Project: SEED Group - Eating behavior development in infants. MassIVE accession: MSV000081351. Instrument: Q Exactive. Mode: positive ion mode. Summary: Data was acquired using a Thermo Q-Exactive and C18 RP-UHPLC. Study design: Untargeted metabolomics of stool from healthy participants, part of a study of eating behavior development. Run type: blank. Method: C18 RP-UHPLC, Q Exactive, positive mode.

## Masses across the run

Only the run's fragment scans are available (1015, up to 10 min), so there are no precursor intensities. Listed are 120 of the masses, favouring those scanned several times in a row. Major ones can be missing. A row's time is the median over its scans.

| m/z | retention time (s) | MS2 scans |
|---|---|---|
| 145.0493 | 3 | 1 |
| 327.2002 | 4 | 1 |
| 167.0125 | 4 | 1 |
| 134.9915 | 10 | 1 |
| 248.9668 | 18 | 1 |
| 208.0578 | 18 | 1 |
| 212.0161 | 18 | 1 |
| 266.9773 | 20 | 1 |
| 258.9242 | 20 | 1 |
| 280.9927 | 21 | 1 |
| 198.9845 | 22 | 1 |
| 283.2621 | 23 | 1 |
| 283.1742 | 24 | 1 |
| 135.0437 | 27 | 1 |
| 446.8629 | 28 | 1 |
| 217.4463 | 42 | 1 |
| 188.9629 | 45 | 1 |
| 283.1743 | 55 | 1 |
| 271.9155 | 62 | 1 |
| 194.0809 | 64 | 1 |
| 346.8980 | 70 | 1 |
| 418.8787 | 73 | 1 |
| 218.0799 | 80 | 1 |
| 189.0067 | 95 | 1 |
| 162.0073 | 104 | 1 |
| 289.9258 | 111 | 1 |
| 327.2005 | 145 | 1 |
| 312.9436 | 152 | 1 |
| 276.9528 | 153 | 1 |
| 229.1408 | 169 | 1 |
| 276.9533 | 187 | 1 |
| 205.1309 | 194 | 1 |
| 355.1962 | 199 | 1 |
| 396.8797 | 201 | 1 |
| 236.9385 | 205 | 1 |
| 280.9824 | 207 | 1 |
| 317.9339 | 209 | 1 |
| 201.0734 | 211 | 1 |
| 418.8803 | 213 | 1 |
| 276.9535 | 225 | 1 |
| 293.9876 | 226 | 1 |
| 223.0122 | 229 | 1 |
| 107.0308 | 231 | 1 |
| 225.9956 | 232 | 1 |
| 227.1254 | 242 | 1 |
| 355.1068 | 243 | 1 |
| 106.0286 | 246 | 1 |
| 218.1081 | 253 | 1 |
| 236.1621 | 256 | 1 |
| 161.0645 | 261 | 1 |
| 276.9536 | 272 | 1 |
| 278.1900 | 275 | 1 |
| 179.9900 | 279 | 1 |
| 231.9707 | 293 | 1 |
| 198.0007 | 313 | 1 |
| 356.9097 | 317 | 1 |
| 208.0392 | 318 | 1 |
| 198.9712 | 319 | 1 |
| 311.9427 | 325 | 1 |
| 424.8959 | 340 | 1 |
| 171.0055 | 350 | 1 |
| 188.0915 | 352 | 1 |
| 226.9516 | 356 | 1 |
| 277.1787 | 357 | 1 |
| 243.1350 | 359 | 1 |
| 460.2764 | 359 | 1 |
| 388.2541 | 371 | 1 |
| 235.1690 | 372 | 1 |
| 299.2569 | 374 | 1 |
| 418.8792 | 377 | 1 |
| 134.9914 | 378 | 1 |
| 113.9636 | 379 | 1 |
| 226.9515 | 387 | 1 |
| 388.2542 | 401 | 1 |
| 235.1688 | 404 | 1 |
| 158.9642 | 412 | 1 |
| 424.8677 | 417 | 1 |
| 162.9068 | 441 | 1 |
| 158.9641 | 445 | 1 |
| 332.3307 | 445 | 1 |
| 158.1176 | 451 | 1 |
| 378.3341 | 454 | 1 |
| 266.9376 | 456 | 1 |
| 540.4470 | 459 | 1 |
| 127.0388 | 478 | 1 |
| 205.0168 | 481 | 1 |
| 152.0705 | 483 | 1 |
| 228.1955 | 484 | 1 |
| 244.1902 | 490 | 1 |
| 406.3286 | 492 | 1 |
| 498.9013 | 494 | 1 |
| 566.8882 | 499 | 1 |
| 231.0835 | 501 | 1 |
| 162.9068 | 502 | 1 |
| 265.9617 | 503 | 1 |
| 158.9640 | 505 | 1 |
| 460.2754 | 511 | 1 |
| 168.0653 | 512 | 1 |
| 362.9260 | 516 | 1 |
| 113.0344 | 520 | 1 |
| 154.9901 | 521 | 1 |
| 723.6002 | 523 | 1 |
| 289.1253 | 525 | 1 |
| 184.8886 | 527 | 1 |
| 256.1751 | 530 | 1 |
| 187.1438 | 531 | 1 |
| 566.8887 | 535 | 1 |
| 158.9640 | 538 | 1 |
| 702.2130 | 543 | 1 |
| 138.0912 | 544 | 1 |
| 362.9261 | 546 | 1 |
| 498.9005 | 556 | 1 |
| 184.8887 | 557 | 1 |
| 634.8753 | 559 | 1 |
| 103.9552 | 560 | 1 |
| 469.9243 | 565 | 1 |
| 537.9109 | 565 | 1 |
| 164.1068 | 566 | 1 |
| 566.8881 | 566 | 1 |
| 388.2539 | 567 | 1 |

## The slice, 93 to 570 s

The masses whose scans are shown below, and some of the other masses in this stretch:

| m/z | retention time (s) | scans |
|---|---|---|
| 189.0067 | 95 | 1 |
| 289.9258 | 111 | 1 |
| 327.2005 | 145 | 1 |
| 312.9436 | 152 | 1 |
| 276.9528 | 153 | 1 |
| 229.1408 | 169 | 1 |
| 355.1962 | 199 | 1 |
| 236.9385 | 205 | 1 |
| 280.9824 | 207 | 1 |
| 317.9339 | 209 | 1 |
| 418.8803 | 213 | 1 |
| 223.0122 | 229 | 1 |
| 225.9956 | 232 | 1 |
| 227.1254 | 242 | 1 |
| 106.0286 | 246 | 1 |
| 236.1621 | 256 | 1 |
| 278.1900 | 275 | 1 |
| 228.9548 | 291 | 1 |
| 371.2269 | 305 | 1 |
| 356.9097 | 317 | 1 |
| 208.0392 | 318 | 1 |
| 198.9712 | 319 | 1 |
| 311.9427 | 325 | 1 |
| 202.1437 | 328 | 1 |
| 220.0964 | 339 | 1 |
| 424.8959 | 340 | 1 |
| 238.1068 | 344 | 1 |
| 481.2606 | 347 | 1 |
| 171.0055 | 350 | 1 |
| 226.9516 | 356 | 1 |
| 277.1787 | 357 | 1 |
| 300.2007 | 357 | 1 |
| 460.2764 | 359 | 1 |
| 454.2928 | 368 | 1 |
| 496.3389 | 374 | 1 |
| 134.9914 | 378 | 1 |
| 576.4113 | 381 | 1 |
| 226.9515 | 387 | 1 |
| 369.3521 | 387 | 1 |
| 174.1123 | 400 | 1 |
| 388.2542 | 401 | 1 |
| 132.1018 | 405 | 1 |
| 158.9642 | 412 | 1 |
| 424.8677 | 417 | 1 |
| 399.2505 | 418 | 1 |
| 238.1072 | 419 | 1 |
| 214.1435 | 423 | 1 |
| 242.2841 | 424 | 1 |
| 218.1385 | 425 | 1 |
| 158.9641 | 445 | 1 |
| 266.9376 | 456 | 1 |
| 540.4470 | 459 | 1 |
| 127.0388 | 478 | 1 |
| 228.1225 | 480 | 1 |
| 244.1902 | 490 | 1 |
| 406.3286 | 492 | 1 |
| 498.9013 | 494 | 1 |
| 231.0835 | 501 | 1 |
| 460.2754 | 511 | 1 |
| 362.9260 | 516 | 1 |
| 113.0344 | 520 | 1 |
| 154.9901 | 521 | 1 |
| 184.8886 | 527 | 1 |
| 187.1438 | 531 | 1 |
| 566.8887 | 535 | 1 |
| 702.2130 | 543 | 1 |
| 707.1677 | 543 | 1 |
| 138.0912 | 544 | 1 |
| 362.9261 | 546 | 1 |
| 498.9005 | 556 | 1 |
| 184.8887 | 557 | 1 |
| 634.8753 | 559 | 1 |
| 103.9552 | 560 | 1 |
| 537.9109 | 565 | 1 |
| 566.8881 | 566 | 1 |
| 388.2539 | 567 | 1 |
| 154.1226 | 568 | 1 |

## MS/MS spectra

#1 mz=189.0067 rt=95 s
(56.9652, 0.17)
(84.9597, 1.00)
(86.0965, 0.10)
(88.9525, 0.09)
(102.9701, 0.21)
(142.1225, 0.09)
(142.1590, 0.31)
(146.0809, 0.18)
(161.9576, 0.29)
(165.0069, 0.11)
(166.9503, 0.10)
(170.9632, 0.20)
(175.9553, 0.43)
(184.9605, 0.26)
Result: Mass differences fit C5H8O4 to 56.9652.

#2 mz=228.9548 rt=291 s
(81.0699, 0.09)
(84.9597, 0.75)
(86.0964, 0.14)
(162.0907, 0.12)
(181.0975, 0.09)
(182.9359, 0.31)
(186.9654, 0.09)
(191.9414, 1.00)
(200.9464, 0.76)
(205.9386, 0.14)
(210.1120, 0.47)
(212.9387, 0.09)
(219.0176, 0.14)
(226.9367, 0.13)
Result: Likely inorganic or metal-containing ion. Confidence 0.80.

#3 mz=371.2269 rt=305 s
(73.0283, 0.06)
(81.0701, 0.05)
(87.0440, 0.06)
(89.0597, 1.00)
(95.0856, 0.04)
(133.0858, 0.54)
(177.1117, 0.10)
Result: C16H34O9, seen as [M+H]+; assigned to Octaethylene glycol, OCCOCCOCCOCCOCCOCCOCCOCCO. Confidence 0.91. Likely class: Organooxygen compounds.
Fragment ions: 73.0283 C3H5O2+; 81.0701 C6H9+; 87.0440 C4H7O2+; 89.0597 C4H9O2+; 95.0856 C7H11+; 133.0858 C6H13O3+; 177.1117 C8H17O4+
Possible structures for C16H34O9 [M+H]+ (probability): 0.91 Octaethylene glycol, OCCOCCOCCOCCOCCOCCOCCOCCO; 0.09 none of these

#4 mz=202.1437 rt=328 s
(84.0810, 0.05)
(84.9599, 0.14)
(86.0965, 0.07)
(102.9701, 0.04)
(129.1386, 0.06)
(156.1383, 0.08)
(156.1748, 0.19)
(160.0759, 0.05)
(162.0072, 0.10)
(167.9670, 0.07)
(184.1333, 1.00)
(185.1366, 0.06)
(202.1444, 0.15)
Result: Ion formula C10H20NO3+; adduct and structure open. Confidence 0.99.
Fragment ions: 84.0810 C5H10N+; 86.0965 C5H12N+; 156.1383 C9H18NO+ loss of CH2O2; 184.1333 C10H18NO2+ loss of H2O; 202.1444 C10H20NO3+ (precursor)

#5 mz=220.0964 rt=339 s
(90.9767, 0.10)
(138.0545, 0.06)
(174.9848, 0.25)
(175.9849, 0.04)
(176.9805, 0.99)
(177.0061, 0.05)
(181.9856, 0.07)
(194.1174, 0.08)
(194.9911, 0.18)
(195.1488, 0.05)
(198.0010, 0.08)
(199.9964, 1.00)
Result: Best ion formula, uncertain: C12H14NO3+. Another ion of the same compound would help confirm this. Much of the strong signal is not assigned to this ion.

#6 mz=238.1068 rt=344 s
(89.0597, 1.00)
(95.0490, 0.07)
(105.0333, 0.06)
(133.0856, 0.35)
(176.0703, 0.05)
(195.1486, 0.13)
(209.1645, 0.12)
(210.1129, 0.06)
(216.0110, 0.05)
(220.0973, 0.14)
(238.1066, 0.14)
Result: Ion formula C12H16NO4+; adduct and structure open. Confidence 1.00.
Fragment ions: 89.0597 C4H9O2+; 95.0490 C6H7O+; 105.0333 C7H5O+; 133.0856 C6H13O3+; 176.0703 C10H10NO2+ loss of C2H6O2; 210.1129 C11H16NO3+ loss of CO; 220.0973 C12H14NO3+ loss of H2O; 238.1066 C12H16NO4+ (precursor)

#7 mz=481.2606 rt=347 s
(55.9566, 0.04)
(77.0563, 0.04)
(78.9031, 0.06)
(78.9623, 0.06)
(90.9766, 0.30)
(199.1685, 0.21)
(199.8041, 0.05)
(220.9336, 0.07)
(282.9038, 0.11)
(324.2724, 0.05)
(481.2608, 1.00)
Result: Ion formula C20H42NaO11+; adduct and structure open. Another ion of the same compound would help confirm this.

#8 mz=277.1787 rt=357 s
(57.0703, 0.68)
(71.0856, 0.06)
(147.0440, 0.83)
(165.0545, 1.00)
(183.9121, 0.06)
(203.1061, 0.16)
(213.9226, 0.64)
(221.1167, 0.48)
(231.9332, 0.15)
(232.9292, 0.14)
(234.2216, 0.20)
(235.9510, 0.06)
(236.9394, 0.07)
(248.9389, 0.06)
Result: Ion C17H25O3+, likely [M+H]+ of C17H24O3; structure open. Confidence 0.96.
Fragment ions: 57.0703 C4H9+; 71.0856 C5H11+; 147.0440 C9H7O2+; 165.0545 C9H9O3+; 203.1061 C13H15O2+ loss of C4H10O; 221.1167 C13H17O3+ loss of C4H8
Possible structures for C17H24O3 [M+H]+ (probability): 0.47 3,5-Di-tert-butyl-4-hydroxycinnamic acid, (E)-, CC(C)(C)c1cc(C=CC(=O)O)cc(C(C)(C)C)c1O; 0.53 none of these

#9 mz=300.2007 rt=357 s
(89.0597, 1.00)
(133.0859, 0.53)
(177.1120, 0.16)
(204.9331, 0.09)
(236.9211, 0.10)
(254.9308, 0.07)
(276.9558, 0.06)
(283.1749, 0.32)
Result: C12H26O7, seen as [M+NH4]+; assigned to Hexaethylene glycol, OCCOCCOCCOCCOCCOCCO. Confidence 0.91. Likely class: Organooxygen compounds.
Fragment ions: 89.0597 C4H9O2+; 133.0859 C6H13O3+; 283.1749 C12H27O7+ loss of NH3
Possible structures for C12H26O7 [M+NH4]+ (probability): 0.91 Hexaethylene glycol, OCCOCCOCCOCCOCCOCCO; 0.09 none of these

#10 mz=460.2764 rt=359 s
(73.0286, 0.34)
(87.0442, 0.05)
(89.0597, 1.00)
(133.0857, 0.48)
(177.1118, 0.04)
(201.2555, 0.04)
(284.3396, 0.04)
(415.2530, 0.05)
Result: Ion C19H42NO11+, likely [M+NH4]+ of C19H38O11; structure open. Confidence 0.96. Likely class: Carboxylic acids and derivatives.
Fragment ions: 73.0286 C3H5O2+; 87.0442 C4H7O2+; 89.0597 C4H9O2+; 133.0857 C6H13O3+; 177.1118 C8H17O4+; 415.2530 C18H39O10+ loss of CH3NO
Possible structures for C19H38O11 [M+NH4]+ (probability): 0.21 O=COCCOCCOCCOCCOCCOCCOCCOCCOCCO (in silico); 0.79 none of these

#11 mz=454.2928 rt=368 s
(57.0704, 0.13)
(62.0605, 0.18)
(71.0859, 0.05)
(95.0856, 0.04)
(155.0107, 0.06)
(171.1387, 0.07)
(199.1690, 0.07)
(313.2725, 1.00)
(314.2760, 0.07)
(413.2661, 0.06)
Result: Lipid: LPE 16:0 (C21H44NO7P, [M+H]+).
Fragment ions: 57.0704 C4H9+; 62.0605 C2H8NO+; 71.0859 C5H11+; 95.0856 C7H11+; 155.0107 C3H8O5P+; 171.1387 C10H19O2+; 199.1690 C12H23O2+; 313.2725 C19H37O3+; 413.2661 C19H42O7P+ loss of C2H3N

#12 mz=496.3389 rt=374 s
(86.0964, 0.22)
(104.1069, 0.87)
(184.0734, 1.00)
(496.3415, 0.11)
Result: Lipid: LPC 16:0 (C24H50NO7P, [M+H]+).
Fragment ions: 86.0964 C5H12N+; 104.1069 C5H14NO+; 184.0734 C5H15NO4P+; 496.3415 C24H51NO7P+ (precursor)

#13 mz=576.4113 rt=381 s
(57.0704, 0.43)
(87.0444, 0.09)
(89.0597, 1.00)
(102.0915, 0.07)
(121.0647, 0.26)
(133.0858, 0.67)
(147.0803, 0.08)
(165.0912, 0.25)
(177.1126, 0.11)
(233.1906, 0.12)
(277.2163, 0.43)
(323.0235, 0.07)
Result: Ion formula C30H58NO9+; adduct and structure open. Confidence 1.00.
Fragment ions: 57.0704 C4H9+; 87.0444 C4H7O2+; 89.0597 C4H9O2+; 121.0647 C8H9O+; 133.0858 C6H13O3+; 147.0803 C10H11O+; 165.0912 C10H13O2+; 177.1126 C8H17O4+; 233.1906 C16H25O+; 277.2163 C18H29O2+

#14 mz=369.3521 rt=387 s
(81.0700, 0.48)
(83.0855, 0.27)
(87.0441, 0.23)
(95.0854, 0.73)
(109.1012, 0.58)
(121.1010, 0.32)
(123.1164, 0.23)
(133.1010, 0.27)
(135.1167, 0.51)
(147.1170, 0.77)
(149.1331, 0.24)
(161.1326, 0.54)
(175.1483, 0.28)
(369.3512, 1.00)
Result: Ion formula C27H45+; adduct and structure open. Confidence 1.00. Likely class: Steroids and steroid derivatives.
Fragment ions: 81.0700 C6H9+; 83.0855 C6H11+; 95.0854 C7H11+; 109.1012 C8H13+; 121.1010 C9H13+; 123.1164 C9H15+; 133.1010 C10H13+; 135.1167 C10H15+; 147.1170 C11H15+; 149.1331 C11H17+; 161.1326 C12H17+; 175.1483 C13H19+; 369.3512 C27H45+ (precursor)

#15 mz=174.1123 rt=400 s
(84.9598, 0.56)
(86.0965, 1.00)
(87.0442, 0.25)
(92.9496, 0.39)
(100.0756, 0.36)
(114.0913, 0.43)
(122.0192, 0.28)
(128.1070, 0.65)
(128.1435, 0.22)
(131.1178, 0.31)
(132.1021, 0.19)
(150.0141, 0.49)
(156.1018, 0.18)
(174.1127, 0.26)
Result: Ion C8H16NO3+, likely [M+H]+ of C8H15NO3; structure open. Confidence 0.98.
Fragment ions: 86.0965 C5H12N+ loss of C3H4O3; 87.0442 C4H7O2+ loss of C4H9NO; 100.0756 C5H10NO+ loss of C3H6O2; 114.0913 C6H12NO+ loss of C2H4O2; 128.1070 C7H14NO+ loss of CH2O2; 132.1021 C6H14NO2+ loss of C2H2O; 156.1018 C8H14NO2+ loss of H2O; 174.1127 C8H16NO3+ (precursor)
Possible structures for C8H15NO3 [M+H]+ (probability): 0.15 N-acetyl-l-leucine, CC(=O)NC(CC(C)C)C(=O)O; 0.04 N-acetyl-d-norleucine, CCCCC(NC(C)=O)C(=O)O; 0.81 none of these

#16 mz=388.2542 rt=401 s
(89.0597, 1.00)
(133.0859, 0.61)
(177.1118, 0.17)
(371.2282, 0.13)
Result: C16H34O9, seen as [M+NH4]+; assigned to Octaethylene glycol, OCCOCCOCCOCCOCCOCCOCCOCCO. Confidence 0.90. Likely class: Organooxygen compounds.
Fragment ions: 89.0597 C4H9O2+; 133.0859 C6H13O3+; 177.1118 C8H17O4+; 371.2282 C16H35O9+ loss of NH3
Possible structures for C16H34O9 [M+NH4]+ (probability): 0.90 Octaethylene glycol, OCCOCCOCCOCCOCCOCCOCCOCCO; 0.10 none of these

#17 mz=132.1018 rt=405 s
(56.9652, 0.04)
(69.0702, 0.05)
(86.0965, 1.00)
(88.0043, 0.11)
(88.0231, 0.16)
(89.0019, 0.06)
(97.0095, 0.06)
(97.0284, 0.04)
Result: Ion C6H14NO2+, likely [M+H]+ of C6H13NO2; structure open. Confidence 0.98. Likely class: Carboxylic acids and derivatives.
Fragment ions: 69.0702 C5H9+ loss of CH5NO2; 86.0965 C5H12N+ loss of CH2O2
Possible structures for C6H13NO2 [M+H]+ (probability): 0.50 Leucine, CC(C)CC(N)C(=O)O; 0.08 Isoleucine, CCC(C)C(N)C(=O)O; 0.03 Norleucine, CCCCC(N)C(=O)O; 0.39 none of these

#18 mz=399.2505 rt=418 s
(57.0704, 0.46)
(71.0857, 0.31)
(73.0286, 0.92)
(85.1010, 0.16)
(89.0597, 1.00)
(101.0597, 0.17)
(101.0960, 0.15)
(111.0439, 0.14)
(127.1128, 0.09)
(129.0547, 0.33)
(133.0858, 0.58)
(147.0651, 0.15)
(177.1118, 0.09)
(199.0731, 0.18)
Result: [M+H]+ of C18H39O7P, probably Tri(butoxyethyl)phosphate, CCCCOCCOP(=O)(OCCOCCCC)OCCOCCCC. Confidence 0.70.
Fragment ions: 57.0704 C4H9+; 71.0857 C5H11+; 73.0286 C3H5O2+; 85.1010 C6H13+; 89.0597 C4H9O2+; 101.0597 C5H9O2+; 101.0960 C6H13O+; 111.0439 C6H7O2+; 129.0547 C6H9O3+; 133.0858 C6H13O3+; 147.0651 C6H11O4+; 177.1118 C8H17O4+; 199.0731 C6H16O5P+
Possible structures for C18H39O7P [M+H]+ (probability): 0.70 Tri(butoxyethyl)phosphate, CCCCOCCOP(=O)(OCCOCCCC)OCCOCCCC; 0.30 none of these

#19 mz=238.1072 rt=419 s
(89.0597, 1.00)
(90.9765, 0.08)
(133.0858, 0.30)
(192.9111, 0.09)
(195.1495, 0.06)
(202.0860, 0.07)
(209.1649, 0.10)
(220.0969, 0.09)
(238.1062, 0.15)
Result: Ion formula C12H16NO4+; adduct and structure open. Confidence 1.00.
Fragment ions: 89.0597 C4H9O2+; 133.0858 C6H13O3+; 202.0860 C12H12NO2+ loss of 2 H2O; 220.0969 C12H14NO3+ loss of H2O; 238.1062 C12H16NO4+ (precursor)

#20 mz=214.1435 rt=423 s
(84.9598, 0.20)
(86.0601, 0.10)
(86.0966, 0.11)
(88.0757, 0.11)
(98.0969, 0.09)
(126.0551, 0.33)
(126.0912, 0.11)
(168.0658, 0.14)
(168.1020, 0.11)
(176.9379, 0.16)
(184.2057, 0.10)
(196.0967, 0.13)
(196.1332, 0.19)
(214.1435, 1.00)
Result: Ion formula C11H20NO3+; adduct and structure open. Confidence 0.99.
Fragment ions: 86.0601 C4H8NO+; 86.0966 C5H12N+; 88.0757 C4H10NO+; 98.0969 C6H12N+; 126.0551 C6H8NO2+ loss of C5H12O; 126.0912 C7H12NO+ loss of C4H8O2; 168.1020 C9H14NO2+ loss of C2H6O; 196.1332 C11H18NO2+ loss of H2O; 214.1435 C11H20NO3+ (precursor)

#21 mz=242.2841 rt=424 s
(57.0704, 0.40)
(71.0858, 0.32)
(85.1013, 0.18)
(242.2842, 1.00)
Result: Ion formula C16H36N+; adduct and structure open. Confidence 1.00. Likely class: Organonitrogen compounds.
Fragment ions: 57.0704 C4H9+; 71.0858 C5H11+; 85.1013 C6H13+; 242.2842 C16H36N+ (precursor)

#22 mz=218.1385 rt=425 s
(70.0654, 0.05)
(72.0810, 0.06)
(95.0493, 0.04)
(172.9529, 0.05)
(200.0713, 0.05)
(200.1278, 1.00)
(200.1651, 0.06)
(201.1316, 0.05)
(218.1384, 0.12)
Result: Ion formula C10H20NO4+; adduct and structure open. Confidence 1.00.
Fragment ions: 70.0654 C4H8N+; 72.0810 C4H10N+; 95.0493 C6H7O+; 200.1278 C10H18NO3+ loss of H2O; 218.1384 C10H20NO4+ (precursor)

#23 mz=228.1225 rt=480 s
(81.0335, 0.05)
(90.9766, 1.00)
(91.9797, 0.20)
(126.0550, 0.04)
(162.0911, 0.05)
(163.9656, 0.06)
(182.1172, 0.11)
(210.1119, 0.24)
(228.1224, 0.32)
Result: Best ion formula, uncertain: C11H18NO4+.

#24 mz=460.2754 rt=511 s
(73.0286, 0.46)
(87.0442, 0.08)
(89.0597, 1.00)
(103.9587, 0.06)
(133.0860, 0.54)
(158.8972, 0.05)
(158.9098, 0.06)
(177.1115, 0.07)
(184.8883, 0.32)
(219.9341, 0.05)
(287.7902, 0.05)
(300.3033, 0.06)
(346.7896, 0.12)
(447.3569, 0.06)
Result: Candidate ion formulas, none certain: C19H42NO11+ 0.36. Small ions: 133.0860 C6H13O3+, 89.0597 C4H9O2+, 87.0442 C4H7O2+, 73.0286 C3H5O2+. Commonly read as 133.0860 (polyethylene glycol unit), 89.0597 (polyethylene glycol unit), though other structures fit.

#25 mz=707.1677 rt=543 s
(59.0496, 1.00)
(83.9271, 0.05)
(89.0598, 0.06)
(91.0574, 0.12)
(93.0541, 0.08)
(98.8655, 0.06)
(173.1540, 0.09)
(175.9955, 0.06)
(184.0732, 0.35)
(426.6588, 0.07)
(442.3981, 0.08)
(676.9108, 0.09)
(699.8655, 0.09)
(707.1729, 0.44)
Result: Small ions: 173.1540 C10H21O2+, 93.0541 C3H9O3+, 89.0598 C4H9O2+, 59.0496 C3H7O+.

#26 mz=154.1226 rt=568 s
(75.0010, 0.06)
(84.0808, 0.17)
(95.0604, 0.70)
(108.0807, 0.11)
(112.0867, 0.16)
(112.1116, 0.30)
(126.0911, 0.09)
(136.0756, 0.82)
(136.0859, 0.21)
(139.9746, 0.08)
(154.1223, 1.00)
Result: Best ion formula, uncertain: C9H16NO+.

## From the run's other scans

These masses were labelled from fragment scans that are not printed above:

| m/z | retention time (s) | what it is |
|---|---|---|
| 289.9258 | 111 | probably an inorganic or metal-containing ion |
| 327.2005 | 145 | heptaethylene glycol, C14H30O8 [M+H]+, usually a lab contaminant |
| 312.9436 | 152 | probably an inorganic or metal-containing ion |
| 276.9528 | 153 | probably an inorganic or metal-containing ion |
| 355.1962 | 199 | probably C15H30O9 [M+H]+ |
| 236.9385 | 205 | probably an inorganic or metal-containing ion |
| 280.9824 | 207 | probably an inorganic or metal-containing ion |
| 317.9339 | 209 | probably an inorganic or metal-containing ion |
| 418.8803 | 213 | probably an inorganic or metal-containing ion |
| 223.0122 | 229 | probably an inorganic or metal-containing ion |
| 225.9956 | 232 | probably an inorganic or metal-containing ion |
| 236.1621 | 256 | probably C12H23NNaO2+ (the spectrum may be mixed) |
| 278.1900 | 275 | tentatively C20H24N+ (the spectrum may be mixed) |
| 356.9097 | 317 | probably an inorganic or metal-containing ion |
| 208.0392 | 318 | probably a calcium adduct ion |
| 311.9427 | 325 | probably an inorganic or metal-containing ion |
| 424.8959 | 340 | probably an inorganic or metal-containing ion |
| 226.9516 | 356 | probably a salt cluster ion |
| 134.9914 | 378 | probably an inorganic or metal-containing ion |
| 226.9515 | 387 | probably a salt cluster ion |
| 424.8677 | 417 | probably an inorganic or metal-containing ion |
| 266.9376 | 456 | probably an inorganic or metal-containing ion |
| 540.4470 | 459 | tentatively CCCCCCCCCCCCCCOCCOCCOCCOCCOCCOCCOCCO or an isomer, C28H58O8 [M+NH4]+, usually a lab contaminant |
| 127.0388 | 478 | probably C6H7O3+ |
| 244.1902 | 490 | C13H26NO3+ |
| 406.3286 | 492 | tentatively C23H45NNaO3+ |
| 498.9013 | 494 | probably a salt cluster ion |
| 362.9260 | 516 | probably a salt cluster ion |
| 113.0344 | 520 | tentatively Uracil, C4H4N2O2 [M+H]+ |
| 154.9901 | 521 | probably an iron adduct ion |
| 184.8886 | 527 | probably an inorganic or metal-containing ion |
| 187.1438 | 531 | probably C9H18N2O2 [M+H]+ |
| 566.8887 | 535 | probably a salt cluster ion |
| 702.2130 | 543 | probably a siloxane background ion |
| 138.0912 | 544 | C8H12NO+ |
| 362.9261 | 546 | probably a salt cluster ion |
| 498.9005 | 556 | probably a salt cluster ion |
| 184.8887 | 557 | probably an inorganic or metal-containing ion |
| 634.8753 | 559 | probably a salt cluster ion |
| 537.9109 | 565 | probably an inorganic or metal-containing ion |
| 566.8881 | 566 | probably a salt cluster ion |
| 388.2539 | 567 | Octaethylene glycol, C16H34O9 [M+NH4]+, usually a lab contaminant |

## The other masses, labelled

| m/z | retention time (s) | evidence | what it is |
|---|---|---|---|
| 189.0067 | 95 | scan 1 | unlabelled |
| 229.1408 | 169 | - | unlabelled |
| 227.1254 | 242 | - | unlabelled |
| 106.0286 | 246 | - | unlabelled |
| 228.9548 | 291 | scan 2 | probably an inorganic or metal-containing ion |
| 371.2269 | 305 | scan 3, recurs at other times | Octaethylene glycol, C16H34O9 [M+H]+, usually a lab contaminant (perhaps background, or a peak's tail) |
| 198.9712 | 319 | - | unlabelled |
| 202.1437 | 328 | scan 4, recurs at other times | C10H20NO3+ (perhaps background, or a peak's tail) |
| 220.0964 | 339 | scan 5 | tentatively C12H14NO3+ (the spectrum may be mixed) |
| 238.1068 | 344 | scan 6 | C12H16NO4+ |
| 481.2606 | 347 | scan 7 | probably C20H42NaO11+ |
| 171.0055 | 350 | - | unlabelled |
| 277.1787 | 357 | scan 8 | probably C17H24O3 [M+H]+ |
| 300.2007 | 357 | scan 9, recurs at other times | Hexaethylene glycol, C12H26O7 [M+NH4]+, usually a lab contaminant (perhaps background, or a peak's tail) |
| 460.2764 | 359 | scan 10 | probably C19H38O11 [M+NH4]+ |
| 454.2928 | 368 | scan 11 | LPE 16:0, C21H44NO7P [M+H]+ |
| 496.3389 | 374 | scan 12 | LPC 16:0, C24H50NO7P [M+H]+ |
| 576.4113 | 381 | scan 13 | C30H58NO9+ |
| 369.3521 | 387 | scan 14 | C27H45+ |
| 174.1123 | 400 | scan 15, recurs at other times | probably C8H15NO3 [M+H]+ (perhaps background, or a peak's tail) |
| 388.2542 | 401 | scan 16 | Octaethylene glycol, C16H34O9 [M+NH4]+, usually a lab contaminant |
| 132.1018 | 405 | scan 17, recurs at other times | probably C6H13NO2 [M+H]+ (perhaps background, or a peak's tail) |
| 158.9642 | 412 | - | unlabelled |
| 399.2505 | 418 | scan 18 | likely Tri(butoxyethyl)phosphate, C18H39O7P [M+H]+, usually a lab contaminant |
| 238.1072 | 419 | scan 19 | C12H16NO4+ |
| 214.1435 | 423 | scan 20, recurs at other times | C11H20NO3+ (perhaps background, or a peak's tail) |
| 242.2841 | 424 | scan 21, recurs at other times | C16H36N+ (perhaps background, or a peak's tail) |
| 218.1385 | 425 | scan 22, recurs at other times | C10H20NO4+ (perhaps background, or a peak's tail) |
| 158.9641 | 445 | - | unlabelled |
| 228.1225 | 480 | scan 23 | tentatively C11H18NO4+ |
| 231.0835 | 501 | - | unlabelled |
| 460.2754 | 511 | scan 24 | unlabelled |
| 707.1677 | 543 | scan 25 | unlabelled |
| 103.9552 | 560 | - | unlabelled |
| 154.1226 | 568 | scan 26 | tentatively C9H16NO+ |